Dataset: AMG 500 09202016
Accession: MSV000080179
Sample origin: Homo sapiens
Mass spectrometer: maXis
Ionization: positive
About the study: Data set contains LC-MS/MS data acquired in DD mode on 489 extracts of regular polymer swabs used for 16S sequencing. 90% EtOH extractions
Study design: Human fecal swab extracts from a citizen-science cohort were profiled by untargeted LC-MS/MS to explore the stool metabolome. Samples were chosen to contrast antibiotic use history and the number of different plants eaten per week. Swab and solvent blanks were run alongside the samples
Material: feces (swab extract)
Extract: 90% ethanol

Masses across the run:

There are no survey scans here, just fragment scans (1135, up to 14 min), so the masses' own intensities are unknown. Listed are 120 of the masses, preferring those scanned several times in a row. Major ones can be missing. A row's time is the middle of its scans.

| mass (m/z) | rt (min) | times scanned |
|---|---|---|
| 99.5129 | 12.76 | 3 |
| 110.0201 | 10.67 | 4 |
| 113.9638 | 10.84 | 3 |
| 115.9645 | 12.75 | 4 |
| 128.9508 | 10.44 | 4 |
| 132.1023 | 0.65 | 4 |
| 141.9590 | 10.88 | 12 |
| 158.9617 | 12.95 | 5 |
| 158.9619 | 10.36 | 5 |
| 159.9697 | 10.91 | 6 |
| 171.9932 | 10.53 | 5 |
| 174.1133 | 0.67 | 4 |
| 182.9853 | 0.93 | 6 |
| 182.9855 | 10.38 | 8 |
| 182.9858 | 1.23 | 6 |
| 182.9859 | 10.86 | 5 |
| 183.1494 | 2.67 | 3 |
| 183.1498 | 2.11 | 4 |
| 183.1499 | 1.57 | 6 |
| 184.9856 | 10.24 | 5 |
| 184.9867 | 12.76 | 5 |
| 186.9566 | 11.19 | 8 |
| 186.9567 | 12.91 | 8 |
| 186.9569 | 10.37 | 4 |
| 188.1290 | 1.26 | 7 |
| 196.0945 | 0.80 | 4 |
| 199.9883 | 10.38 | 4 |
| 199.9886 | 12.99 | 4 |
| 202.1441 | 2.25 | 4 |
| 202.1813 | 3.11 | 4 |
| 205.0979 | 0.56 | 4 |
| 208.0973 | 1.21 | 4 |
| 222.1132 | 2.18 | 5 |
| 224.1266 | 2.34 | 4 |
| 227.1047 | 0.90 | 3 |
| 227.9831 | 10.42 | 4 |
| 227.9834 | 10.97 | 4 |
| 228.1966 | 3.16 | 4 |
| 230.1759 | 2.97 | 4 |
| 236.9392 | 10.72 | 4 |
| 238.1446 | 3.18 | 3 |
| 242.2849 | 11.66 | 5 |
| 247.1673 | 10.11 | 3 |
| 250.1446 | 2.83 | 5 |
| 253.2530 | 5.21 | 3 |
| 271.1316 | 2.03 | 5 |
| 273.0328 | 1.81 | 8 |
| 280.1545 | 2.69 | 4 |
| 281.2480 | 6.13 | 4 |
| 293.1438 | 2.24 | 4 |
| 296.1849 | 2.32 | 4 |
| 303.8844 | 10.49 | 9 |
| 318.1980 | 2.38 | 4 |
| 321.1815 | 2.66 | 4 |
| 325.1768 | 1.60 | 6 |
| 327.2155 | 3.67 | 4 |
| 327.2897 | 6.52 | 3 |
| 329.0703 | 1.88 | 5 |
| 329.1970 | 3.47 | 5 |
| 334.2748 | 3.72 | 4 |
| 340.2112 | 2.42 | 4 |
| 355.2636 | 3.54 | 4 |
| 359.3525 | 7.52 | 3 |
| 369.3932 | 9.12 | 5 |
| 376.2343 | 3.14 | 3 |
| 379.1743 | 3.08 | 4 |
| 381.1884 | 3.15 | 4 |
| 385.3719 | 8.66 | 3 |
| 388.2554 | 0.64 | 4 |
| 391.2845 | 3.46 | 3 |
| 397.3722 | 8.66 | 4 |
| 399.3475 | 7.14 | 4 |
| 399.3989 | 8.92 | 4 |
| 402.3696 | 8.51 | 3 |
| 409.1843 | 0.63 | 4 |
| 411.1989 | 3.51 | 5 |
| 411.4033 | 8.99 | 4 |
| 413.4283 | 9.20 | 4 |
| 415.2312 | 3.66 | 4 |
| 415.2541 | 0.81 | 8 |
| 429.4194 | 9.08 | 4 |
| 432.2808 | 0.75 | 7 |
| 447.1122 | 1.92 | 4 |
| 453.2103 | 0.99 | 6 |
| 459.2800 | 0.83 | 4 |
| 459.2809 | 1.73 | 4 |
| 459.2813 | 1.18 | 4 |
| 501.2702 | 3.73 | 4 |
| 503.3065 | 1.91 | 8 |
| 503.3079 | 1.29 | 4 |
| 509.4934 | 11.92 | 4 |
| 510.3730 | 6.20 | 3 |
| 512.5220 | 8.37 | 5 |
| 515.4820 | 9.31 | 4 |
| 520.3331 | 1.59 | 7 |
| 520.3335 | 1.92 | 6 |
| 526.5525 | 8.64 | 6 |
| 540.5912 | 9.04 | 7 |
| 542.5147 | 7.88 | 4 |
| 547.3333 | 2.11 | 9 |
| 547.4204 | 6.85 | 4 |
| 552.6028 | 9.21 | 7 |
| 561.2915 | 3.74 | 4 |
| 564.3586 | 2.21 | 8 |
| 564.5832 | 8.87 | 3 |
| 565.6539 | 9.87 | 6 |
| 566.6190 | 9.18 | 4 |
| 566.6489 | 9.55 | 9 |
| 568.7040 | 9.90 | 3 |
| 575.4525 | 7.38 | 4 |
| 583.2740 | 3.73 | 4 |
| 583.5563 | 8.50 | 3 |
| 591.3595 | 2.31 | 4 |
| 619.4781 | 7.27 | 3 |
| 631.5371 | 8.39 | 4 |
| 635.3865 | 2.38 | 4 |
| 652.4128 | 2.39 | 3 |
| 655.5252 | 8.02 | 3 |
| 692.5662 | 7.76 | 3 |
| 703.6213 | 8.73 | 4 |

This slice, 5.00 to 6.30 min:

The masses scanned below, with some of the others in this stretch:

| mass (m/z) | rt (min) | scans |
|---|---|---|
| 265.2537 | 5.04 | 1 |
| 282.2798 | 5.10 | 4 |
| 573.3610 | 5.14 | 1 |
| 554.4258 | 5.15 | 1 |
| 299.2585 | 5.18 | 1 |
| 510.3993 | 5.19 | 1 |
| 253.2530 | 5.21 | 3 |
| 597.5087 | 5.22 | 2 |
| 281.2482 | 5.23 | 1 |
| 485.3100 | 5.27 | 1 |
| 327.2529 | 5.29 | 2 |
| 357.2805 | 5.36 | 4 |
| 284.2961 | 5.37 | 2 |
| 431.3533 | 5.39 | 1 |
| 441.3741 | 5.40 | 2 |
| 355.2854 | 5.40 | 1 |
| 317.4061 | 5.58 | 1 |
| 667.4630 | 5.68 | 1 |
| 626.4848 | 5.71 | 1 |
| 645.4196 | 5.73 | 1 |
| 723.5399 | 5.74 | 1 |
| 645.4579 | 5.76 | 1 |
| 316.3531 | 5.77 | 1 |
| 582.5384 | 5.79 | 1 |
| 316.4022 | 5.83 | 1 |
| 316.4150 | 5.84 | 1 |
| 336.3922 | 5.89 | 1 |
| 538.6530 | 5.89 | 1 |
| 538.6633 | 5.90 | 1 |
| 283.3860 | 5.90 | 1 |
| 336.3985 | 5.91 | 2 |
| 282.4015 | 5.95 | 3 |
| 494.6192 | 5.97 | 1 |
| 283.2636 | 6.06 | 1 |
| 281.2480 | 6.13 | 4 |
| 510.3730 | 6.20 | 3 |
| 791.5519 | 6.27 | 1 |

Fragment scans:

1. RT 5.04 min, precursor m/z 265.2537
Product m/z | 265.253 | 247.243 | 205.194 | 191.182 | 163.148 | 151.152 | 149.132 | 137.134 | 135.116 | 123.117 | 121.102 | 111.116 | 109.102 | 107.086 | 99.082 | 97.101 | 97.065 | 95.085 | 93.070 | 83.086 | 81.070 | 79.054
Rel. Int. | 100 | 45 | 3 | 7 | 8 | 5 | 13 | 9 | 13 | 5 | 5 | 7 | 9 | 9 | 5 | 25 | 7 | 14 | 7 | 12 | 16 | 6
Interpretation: Composition C18H33O+; not identified further.
Fragment ions:
  265.253 precursor
  247.243 C18H31+ (loss of H2O)
  205.194 C15H25+ (loss of C3H8O)
  163.148 C12H19+ (loss of C6H14O)
  149.132 C11H17+ (loss of C7H16O)
  135.116 C10H15+ (loss of C8H18O)
  123.117 C9H15+ (loss of C9H18O)
  121.102 C9H13+ (loss of C9H20O)
  111.116 C8H15+ (loss of C10H18O)
  107.086 C8H11+ (loss of C10H22O)
  97.101 C7H13+ (loss of C11H20O)
  97.065 C6H9O+ (loss of C12H24)
  95.085 C7H11+ (loss of C11H22O)
  93.070 C7H9+ (loss of C11H24O)
  83.086 C6H11+ (loss of C12H22O)
  81.070 C6H9+ (loss of C12H24O)
  79.054 C6H7+ (loss of C12H26O)

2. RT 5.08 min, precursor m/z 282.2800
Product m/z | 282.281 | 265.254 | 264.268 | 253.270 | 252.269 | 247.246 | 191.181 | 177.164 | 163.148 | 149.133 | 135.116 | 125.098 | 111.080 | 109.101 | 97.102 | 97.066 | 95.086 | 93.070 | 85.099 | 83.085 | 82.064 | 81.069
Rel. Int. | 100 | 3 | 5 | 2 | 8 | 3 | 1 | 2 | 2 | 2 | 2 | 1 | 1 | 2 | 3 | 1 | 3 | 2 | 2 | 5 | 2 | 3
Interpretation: Composition C18H36NO+; not identified further.
Fragment ions:
  282.281 precursor
  265.254 C18H33O+ (loss of NH3)
  264.268 C18H34N+ (loss of H2O)
  252.269 C17H34N+ (loss of CH2O)
  149.133 C11H17+
  135.116 C10H15+
  111.080 C7H11O+ (loss of C11H25N)
  109.101 C8H13+ (loss of C10H23NO)
  97.102 C7H13+ (loss of C11H23NO)
  97.066 C6H9O+ (loss of C12H27N)
  95.086 C7H11+ (loss of C11H25NO)
  93.070 C7H9+
  83.085 C6H11+ (loss of C12H25NO)
  82.064 C5H8N+
  81.069 C6H9+

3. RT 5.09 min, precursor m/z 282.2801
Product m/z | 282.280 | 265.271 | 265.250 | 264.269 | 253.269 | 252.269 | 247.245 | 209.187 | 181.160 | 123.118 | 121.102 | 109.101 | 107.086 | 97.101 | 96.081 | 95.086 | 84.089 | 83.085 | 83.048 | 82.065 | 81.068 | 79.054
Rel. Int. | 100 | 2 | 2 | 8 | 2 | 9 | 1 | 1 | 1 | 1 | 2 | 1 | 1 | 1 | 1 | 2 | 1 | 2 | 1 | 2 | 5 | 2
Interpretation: Composition C18H36NO+; not identified further. Possibly formed in the source.
Fragment ions:
  282.280 precursor
  264.269 C18H34N+ (loss of H2O)
  252.269 C17H34N+ (loss of CH2O)
  181.160 C12H21O+ (loss of C6H15N)
  121.102 C9H13+
  109.101 C8H13+ (loss of C10H23NO)
  107.086 C8H11+
  97.101 C7H13+ (loss of C11H23NO)
  96.081 C6H10N+ (loss of C12H26O)
  95.086 C7H11+ (loss of C11H25NO)
  83.085 C6H11+ (loss of C12H25NO)
  83.048 C5H7O+ (loss of C13H29N)
  82.065 C5H8N+
  79.054 C6H7+

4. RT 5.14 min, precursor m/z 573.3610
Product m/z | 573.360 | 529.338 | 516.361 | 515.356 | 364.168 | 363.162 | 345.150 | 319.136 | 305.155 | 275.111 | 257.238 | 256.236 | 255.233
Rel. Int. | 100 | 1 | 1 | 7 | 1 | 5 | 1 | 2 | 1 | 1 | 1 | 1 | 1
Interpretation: Likely formula C28H54O10 ([M+Na]+, ion C28H54NaO10+).
Structure candidates for C28H54O10 [M+Na]+, most likely first:
  CCCCCCCCCCCCCC(=O)OCCOCCOCCOCCOCCOCCOCC(=O)O (in silico) 0.22
  other 0.78
Fragment ions:
  573.360 precursor
  345.150 C14H26NaO8+
  255.233 C16H31O2+

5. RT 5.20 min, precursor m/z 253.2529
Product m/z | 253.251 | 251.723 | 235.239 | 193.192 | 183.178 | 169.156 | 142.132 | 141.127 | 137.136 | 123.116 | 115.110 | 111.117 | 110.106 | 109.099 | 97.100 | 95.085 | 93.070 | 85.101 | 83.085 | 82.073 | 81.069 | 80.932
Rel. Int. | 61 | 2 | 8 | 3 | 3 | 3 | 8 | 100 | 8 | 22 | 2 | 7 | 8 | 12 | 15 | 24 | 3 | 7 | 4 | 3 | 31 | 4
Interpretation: Composition C17H33O+; not identified further.
Fragment ions:
  253.251 precursor
  141.127 C9H17O+ (loss of C8H16)
  123.116 C9H15+ (loss of C8H18O)
  111.117 C8H15+ (loss of C9H18O)
  97.100 C7H13+ (loss of C10H20O)
  95.085 C7H11+ (loss of C10H22O)
  85.101 C6H13+ (loss of C11H20O)
  81.069 C6H9+ (loss of C11H24O)

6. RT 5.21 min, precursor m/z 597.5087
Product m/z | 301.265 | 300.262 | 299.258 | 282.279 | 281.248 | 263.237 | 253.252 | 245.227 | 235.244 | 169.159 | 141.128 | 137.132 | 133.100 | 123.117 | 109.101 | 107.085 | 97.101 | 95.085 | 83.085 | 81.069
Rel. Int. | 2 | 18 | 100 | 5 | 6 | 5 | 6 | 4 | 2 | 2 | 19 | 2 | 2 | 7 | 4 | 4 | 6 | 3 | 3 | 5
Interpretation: Composition C36H69O6+; not identified further.
Fragment ions:
  299.258 C18H35O3+
  281.248 C18H33O2+
  263.237 C18H31O+
  253.252 C17H33O+
  245.227 C18H29+
  141.128 C9H17O+
  123.117 C9H15+
  97.101 C7H13+
  81.069 C6H9+

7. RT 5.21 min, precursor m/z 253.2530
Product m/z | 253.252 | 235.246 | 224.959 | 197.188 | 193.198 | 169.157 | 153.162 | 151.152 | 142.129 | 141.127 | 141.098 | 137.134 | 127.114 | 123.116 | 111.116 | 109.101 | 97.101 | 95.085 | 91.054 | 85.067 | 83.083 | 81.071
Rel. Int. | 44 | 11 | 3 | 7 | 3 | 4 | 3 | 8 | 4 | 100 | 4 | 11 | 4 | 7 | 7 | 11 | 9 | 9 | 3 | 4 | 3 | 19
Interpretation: Likely formula C17H32O ([M+H]+, ion C17H33O+). A better scan would help confirm this.
Fragment ions:
  253.252 precursor
  197.188 C13H25O+ (loss of C4H8)
  141.127 C9H17O+ (loss of C8H16)
  123.116 C9H15+ (loss of C8H18O)
  111.116 C8H15+ (loss of C9H18O)
  109.101 C8H13+ (loss of C9H20O)
  97.101 C7H13+ (loss of C10H20O)
  95.085 C7H11+ (loss of C10H22O)

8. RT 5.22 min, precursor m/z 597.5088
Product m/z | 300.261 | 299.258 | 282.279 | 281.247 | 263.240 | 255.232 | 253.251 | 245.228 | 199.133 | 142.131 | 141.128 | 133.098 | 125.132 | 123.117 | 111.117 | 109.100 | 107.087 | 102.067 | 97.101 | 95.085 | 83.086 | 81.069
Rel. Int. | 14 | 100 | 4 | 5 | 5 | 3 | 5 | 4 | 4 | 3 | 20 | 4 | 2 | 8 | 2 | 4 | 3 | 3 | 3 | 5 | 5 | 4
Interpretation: Composition C36H69O6+; not identified further.
Fragment ions:
  299.258 C18H35O3+
  281.247 C18H33O2+
  253.251 C17H33O+
  141.128 C9H17O+
  123.117 C9H15+
  95.085 C7H11+
  83.086 C6H11+
  81.069 C6H9+

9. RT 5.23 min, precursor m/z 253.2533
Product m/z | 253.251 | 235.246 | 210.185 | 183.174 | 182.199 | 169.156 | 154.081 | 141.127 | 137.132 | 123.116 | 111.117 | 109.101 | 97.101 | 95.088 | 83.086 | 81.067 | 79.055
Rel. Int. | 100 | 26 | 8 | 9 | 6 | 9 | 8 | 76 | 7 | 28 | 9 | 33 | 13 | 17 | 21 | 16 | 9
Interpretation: Composition C17H33O+; not identified further.
Fragment ions:
  253.251 precursor
  183.174 C12H23O+ (loss of C5H10)
  141.127 C9H17O+ (loss of C8H16)
  137.132 C10H17+ (loss of C7H16O)
  123.116 C9H15+ (loss of C8H18O)
  111.117 C8H15+ (loss of C9H18O)
  109.101 C8H13+ (loss of C9H20O)
  97.101 C7H13+ (loss of C10H20O)
  83.086 C6H11+ (loss of C11H22O)
  79.055 C6H7+

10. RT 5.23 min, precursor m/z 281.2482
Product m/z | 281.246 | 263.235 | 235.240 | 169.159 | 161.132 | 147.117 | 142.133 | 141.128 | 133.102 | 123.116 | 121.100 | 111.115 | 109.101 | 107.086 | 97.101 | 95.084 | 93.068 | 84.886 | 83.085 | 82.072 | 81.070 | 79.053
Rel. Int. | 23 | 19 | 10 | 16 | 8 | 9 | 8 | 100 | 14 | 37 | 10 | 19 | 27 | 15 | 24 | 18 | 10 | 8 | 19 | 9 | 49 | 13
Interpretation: Composition C18H33O2+; not identified further.
Fragment ions:
  281.246 precursor
  263.235 C18H31O+ (loss of H2O)
  235.240 C17H31+ (loss of CH2O2)
  169.159 C11H21O+ (loss of C7H12O)
  147.117 C11H15+
  141.128 C9H17O+ (loss of C9H16O)
  133.102 C10H13+
  123.116 C9H15+ (loss of C9H18O2)
  109.101 C8H13+ (loss of C10H20O2)
  107.086 C8H11+ (loss of C10H22O2)
  97.101 C7H13+ (loss of C11H20O2)
  95.084 C7H11+ (loss of C11H22O2)
  83.085 C6H11+ (loss of C12H22O2)
  81.070 C6H9+
  79.053 C6H7+

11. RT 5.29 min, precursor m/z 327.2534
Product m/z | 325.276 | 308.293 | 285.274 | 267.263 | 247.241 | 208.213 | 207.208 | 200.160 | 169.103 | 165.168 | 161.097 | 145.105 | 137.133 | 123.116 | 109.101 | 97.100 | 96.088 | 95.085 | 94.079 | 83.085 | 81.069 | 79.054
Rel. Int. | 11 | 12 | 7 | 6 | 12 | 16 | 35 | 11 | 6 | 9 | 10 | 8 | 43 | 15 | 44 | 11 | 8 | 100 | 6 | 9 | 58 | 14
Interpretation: Likely formula C19H34O4 ([M+H]+, ion C19H35O4+).
Fragment ions:
  247.241 C18H31+ (loss of CH4O4)
  137.133 C10H17+ (loss of C9H18O4)
  123.116 C9H15+
  109.101 C8H13+
  97.100 C7H13+
  95.085 C7H11+
  83.085 C6H11+
  81.069 C6H9+
  79.054 C6H7+

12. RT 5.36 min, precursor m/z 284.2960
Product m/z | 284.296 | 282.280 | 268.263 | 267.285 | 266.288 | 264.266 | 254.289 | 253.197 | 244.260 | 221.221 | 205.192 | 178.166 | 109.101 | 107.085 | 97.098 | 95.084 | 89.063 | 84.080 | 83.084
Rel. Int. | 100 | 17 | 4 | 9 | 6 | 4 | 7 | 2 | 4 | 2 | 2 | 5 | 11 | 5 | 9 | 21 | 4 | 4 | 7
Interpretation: Likely formula C18H37NO ([M+H]+, ion C18H38NO+).

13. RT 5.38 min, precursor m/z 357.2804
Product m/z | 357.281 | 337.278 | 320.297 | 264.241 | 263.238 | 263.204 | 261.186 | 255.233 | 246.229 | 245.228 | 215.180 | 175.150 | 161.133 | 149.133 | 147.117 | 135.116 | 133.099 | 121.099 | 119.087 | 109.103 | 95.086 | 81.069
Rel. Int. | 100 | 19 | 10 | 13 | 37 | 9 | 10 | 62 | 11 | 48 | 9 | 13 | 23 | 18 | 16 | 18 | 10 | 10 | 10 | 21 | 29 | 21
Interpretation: Tentative composition C24H37O2+.
Fragment ions:
  263.238 C18H31O+ (loss of C6H6O)
  261.186 C17H25O2+ (loss of C7H12)
  255.233 C16H31O2+ (loss of C8H6)
  245.228 C18H29+ (loss of C6H8O2)
  215.180 C16H23+ (loss of C8H14O2)
  161.133 C12H17+ (loss of C12H20O2)
  149.133 C11H17+
  147.117 C11H15+
  135.116 C10H15+
  95.086 C7H11+
  81.069 C6H9+

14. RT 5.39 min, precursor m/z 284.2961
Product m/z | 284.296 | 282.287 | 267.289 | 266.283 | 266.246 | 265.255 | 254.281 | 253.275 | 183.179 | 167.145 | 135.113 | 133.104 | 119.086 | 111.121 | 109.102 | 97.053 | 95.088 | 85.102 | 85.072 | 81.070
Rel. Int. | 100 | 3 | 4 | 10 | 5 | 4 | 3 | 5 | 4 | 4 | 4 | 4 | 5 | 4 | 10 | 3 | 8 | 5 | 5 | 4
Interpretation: Likely formula C18H37NO ([M+H]+, ion C18H38NO+).

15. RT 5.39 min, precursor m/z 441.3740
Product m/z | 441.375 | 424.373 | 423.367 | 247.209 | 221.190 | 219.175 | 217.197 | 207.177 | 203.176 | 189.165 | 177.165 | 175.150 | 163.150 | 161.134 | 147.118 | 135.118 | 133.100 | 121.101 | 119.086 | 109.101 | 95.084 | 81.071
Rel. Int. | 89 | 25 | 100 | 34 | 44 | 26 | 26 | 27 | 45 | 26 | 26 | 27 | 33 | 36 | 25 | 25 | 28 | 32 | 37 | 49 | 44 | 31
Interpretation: Composition C30H49O2+; not identified further. A better scan would help confirm this.

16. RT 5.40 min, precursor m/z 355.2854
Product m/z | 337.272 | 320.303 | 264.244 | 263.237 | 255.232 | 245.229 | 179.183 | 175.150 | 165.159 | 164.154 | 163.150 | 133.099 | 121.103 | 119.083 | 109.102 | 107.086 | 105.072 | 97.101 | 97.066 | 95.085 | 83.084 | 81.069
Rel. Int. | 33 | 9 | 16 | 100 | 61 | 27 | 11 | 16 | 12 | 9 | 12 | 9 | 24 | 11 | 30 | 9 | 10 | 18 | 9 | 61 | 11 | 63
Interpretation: [M+H]+ of C21H38O4. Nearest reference: MG 18:2; the fit is partial. The chain is known only by its carbons and double bonds.
Fragment ions:
  337.272 C21H37O3+ (loss of H2O)
  263.237 C18H31O+ (loss of C3H8O3)
  109.102 C8H13+
  107.086 C8H11+
  97.101 C7H13+
  97.066 C6H9O+
  95.085 C7H11+
  81.069 C6H9+

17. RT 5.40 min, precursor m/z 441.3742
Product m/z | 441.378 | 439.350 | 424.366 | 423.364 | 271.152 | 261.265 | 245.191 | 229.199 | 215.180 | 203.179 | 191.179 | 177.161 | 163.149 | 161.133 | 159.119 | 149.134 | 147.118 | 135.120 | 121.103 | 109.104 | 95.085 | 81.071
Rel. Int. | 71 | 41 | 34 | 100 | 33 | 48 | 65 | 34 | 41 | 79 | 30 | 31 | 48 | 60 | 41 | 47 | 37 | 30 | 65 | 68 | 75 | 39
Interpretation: Ranked ion formulas (unconfirmed): C30H49O2+ 0.95. If C30H49O2+: fragments: 423.364 C30H47O+, 245.191 C17H25O+, 215.180 C16H23+, 203.179 C15H23+, 191.179 C14H23+, 163.149 C12H19+, 161.133 C12H17+, 95.085 C7H11+, 81.071 C6H9+. Mass differences fit H2O to 423.364.

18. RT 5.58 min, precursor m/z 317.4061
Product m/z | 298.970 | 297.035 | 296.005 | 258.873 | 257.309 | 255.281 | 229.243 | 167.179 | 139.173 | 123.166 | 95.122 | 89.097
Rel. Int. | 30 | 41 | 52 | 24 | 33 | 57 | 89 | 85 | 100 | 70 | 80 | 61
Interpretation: Low-mass fragments fit 89.097 C5H13O+.

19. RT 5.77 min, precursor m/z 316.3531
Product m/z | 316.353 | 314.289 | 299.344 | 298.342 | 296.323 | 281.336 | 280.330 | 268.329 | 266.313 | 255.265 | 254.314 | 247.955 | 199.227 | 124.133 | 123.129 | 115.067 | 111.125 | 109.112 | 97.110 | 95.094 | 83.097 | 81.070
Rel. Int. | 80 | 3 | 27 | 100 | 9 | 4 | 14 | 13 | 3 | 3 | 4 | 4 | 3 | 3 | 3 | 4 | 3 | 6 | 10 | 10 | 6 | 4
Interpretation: Mass differences fit H2O to 298.342, 2 H2O to 280.330.

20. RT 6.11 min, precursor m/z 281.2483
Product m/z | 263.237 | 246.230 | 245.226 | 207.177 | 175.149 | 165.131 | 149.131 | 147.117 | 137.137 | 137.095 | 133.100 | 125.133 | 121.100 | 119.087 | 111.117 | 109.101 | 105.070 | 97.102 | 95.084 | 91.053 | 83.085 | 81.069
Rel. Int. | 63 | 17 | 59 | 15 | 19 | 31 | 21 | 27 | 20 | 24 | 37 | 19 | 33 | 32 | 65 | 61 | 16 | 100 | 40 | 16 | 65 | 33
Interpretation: Likely formula C18H32O2 ([M+H]+, ion C18H33O2+).
Fragment ions:
  263.237 C18H31O+ (loss of H2O)
  245.226 C18H29+ (loss of 2 H2O)
  149.131 C11H17+ (loss of C7H16O2)
  147.117 C11H15+
  137.095 C9H13O+ (loss of C9H20O)
  133.100 C10H13+
  125.133 C9H17+ (loss of C9H16O2)
  111.117 C8H15+ (loss of C10H18O2)
  109.101 C8H13+ (loss of C10H20O2)
  105.070 C8H9+
  97.102 C7H13+ (loss of C11H20O2)
  83.085 C6H11+ (loss of C12H22O2)
  81.069 C6H9+

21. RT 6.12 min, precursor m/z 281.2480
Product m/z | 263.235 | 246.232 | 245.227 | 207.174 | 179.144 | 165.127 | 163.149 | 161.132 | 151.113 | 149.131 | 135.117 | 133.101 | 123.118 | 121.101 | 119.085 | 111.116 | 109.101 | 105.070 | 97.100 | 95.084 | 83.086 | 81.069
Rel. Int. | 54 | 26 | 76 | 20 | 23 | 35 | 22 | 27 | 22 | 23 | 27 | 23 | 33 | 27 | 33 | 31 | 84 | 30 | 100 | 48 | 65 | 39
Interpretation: Composition C18H33O2+; not identified further. Class: Fatty Acyls.
Fragment ions:
  263.235 C18H31O+ (loss of H2O)
  245.227 C18H29+ (loss of 2 H2O)
  207.174 C14H23O+ (loss of C4H10O)
  179.144 C12H19O+ (loss of C6H14O)
  165.127 C11H17O+ (loss of C7H16O)
  163.149 C12H19+ (loss of C6H14O2)
  151.113 C10H15O+ (loss of C8H18O)
  149.131 C11H17+ (loss of C7H16O2)
  135.117 C10H15+ (loss of C8H18O2)
  133.101 C10H13+
  123.118 C9H15+ (loss of C9H18O2)
  121.101 C9H13+ (loss of C9H20O2)
  119.085 C9H11+
  111.116 C8H15+ (loss of C10H18O2)
  109.101 C8H13+ (loss of C10H20O2)
  105.070 C8H9+
  97.100 C7H13+ (loss of C11H20O2)
  95.084 C7H11+ (loss of C11H22O2)
  83.086 C6H11+ (loss of C12H22O2)
  81.069 C6H9+

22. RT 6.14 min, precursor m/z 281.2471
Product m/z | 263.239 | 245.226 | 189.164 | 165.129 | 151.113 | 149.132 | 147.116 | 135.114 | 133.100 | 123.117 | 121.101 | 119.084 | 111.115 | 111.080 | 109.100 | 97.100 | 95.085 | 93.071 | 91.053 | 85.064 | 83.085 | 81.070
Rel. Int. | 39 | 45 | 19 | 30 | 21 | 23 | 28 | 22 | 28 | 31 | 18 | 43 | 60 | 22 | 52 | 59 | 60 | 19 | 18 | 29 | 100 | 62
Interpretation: Composition C18H33O2+; not identified further.
Fragment ions:
  245.226 C18H29+ (loss of 2 H2O)
  149.132 C11H17+ (loss of C7H16O2)
  147.116 C11H15+
  133.100 C10H13+
  123.117 C9H15+ (loss of C9H18O2)
  121.101 C9H13+ (loss of C9H20O2)
  119.084 C9H11+
  111.080 C7H11O+ (loss of C11H22O)
  97.100 C7H13+ (loss of C11H20O2)
  95.085 C7H11+ (loss of C11H22O2)
  91.053 C7H7+
  85.064 C5H9O+ (loss of C13H24O)
  83.085 C6H11+ (loss of C12H22O2)
  81.070 C6H9+

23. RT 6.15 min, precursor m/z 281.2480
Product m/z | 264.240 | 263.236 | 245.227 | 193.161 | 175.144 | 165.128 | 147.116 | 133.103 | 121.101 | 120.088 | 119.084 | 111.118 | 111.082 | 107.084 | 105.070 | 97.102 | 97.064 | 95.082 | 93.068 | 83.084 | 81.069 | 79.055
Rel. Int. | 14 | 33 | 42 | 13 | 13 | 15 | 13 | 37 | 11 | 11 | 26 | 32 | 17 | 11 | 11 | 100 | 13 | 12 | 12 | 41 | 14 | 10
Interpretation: Composition C18H33O2+; not identified further.
Fragment ions:
  263.236 C18H31O+ (loss of H2O)
  245.227 C18H29+ (loss of 2 H2O)
  165.128 C11H17O+ (loss of C7H16O)
  147.116 C11H15+
  121.101 C9H13+ (loss of C9H20O2)
  119.084 C9H11+
  105.070 C8H9+
  97.102 C7H13+ (loss of C11H20O2)
  97.064 C6H9O+ (loss of C12H24O)
  81.069 C6H9+

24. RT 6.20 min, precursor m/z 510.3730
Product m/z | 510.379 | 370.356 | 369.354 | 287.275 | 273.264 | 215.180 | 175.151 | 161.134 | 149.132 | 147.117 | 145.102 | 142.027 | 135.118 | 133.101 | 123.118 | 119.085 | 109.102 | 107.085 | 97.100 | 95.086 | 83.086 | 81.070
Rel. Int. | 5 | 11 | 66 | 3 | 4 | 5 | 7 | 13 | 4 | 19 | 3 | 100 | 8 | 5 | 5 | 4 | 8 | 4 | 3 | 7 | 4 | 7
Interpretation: C29H52NO4P, [M+H]+, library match (level 2). SMILES CC(C)CCCC(C)C1CCC2C3CC=C4CC(OP(=O)(O)OCCN)CCC4(C)C3CCC12C.
Fragment ions:
  369.354 C27H45+ (*C1CCC2(C)C(=CCC3C2CCC2(C)C(C(C)CCCC(C)C)CCC32)C1)
  287.275 C21H35+
  215.180 C16H23+
  149.132 C11H17+
  147.117 C11H15+
  142.027 C2H9NO4P+
  133.101 C10H13+
  119.085 C9H11+
  109.102 C8H13+
  107.085 C8H11+
  97.100 C7H13+
  95.086 C7H11+
  83.086 C6H11+
  81.070 C6H9+

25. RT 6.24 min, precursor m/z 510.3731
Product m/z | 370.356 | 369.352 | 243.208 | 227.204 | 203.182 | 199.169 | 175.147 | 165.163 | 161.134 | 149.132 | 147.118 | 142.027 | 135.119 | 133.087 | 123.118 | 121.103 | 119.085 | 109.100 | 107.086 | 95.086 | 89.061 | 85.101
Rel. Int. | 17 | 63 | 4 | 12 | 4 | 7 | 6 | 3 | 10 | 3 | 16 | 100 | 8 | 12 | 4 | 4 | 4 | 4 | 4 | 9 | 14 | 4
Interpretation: Tentative composition C29H53NO4P+. A better scan would help confirm this.

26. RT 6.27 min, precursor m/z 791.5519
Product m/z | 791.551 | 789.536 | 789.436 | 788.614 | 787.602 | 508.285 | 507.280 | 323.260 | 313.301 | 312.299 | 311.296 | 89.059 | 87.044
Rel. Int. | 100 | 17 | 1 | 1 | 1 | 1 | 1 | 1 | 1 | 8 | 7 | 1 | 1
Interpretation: Tentative composition C40H80NaO13+. This ion alone may not settle the call.

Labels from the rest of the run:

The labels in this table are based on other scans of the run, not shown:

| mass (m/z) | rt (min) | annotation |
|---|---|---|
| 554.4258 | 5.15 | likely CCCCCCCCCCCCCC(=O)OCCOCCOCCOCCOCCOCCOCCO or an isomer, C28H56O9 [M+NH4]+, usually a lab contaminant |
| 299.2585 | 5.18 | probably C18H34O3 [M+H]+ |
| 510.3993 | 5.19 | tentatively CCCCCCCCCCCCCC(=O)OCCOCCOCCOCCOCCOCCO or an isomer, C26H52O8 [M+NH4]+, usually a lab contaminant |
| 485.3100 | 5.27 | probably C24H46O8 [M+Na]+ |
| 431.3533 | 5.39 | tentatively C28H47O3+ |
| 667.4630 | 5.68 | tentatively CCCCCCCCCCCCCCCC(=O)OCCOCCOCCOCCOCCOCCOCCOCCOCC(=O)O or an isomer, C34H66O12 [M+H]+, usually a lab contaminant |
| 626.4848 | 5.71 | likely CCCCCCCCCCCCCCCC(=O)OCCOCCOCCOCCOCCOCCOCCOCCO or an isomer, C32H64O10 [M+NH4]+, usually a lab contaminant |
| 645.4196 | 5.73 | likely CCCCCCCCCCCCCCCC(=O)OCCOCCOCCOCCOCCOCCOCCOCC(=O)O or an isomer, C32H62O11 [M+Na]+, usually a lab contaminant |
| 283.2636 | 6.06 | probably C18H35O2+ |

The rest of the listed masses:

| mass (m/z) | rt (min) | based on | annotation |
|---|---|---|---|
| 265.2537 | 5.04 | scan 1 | C18H33O+ |
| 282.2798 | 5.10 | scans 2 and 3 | C18H36NO+ |
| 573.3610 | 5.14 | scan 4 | probably C28H54O10 [M+Na]+ |
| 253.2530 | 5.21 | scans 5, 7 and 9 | probably C17H32O [M+H]+ |
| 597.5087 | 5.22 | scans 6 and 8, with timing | probably [2M+H]+ of the molecule that gives 299.2585 (C18H34O3) |
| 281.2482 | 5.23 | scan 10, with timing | probably [M+H-H2O]+ of the molecule that gives 299.2585 (C18H34O3) |
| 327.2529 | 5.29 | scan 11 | probably C19H34O4 [M+H]+ |
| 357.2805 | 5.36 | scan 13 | tentatively C24H37O2+ |
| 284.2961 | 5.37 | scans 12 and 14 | probably C18H37NO [M+H]+ |
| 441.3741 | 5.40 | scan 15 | probably C30H49O2+ |
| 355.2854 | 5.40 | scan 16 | tentatively MG 18:2 or an isomer, C21H38O4 [M+H]+ |
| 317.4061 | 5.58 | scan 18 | unknown |
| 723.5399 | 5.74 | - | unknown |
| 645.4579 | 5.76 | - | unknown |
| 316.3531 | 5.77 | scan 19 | unknown |
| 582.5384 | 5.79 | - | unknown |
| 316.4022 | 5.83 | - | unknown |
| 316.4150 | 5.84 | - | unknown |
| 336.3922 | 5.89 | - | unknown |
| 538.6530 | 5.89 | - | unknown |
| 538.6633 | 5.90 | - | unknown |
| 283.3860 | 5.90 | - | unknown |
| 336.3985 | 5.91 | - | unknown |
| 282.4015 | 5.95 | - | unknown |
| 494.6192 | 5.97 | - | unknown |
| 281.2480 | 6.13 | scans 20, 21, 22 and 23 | probably C18H32O2 [M+H]+ |
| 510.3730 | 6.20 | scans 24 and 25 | putatively CC(C)CCCC(C)C1CCC2C3CC=C4CC(OP(=O)(O)OCCN)CCC4(C)C3CCC12C, C29H52NO4P [M+H]+ |
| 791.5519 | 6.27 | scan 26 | tentatively C40H80NaO13+ |

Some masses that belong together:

- At 5.18 min, 3 masses probably come from one molecule, C18H34O3: 299.2585 [M+H]+, 281.2482 [M+H-H2O]+ and 597.5087 [2M+H]+.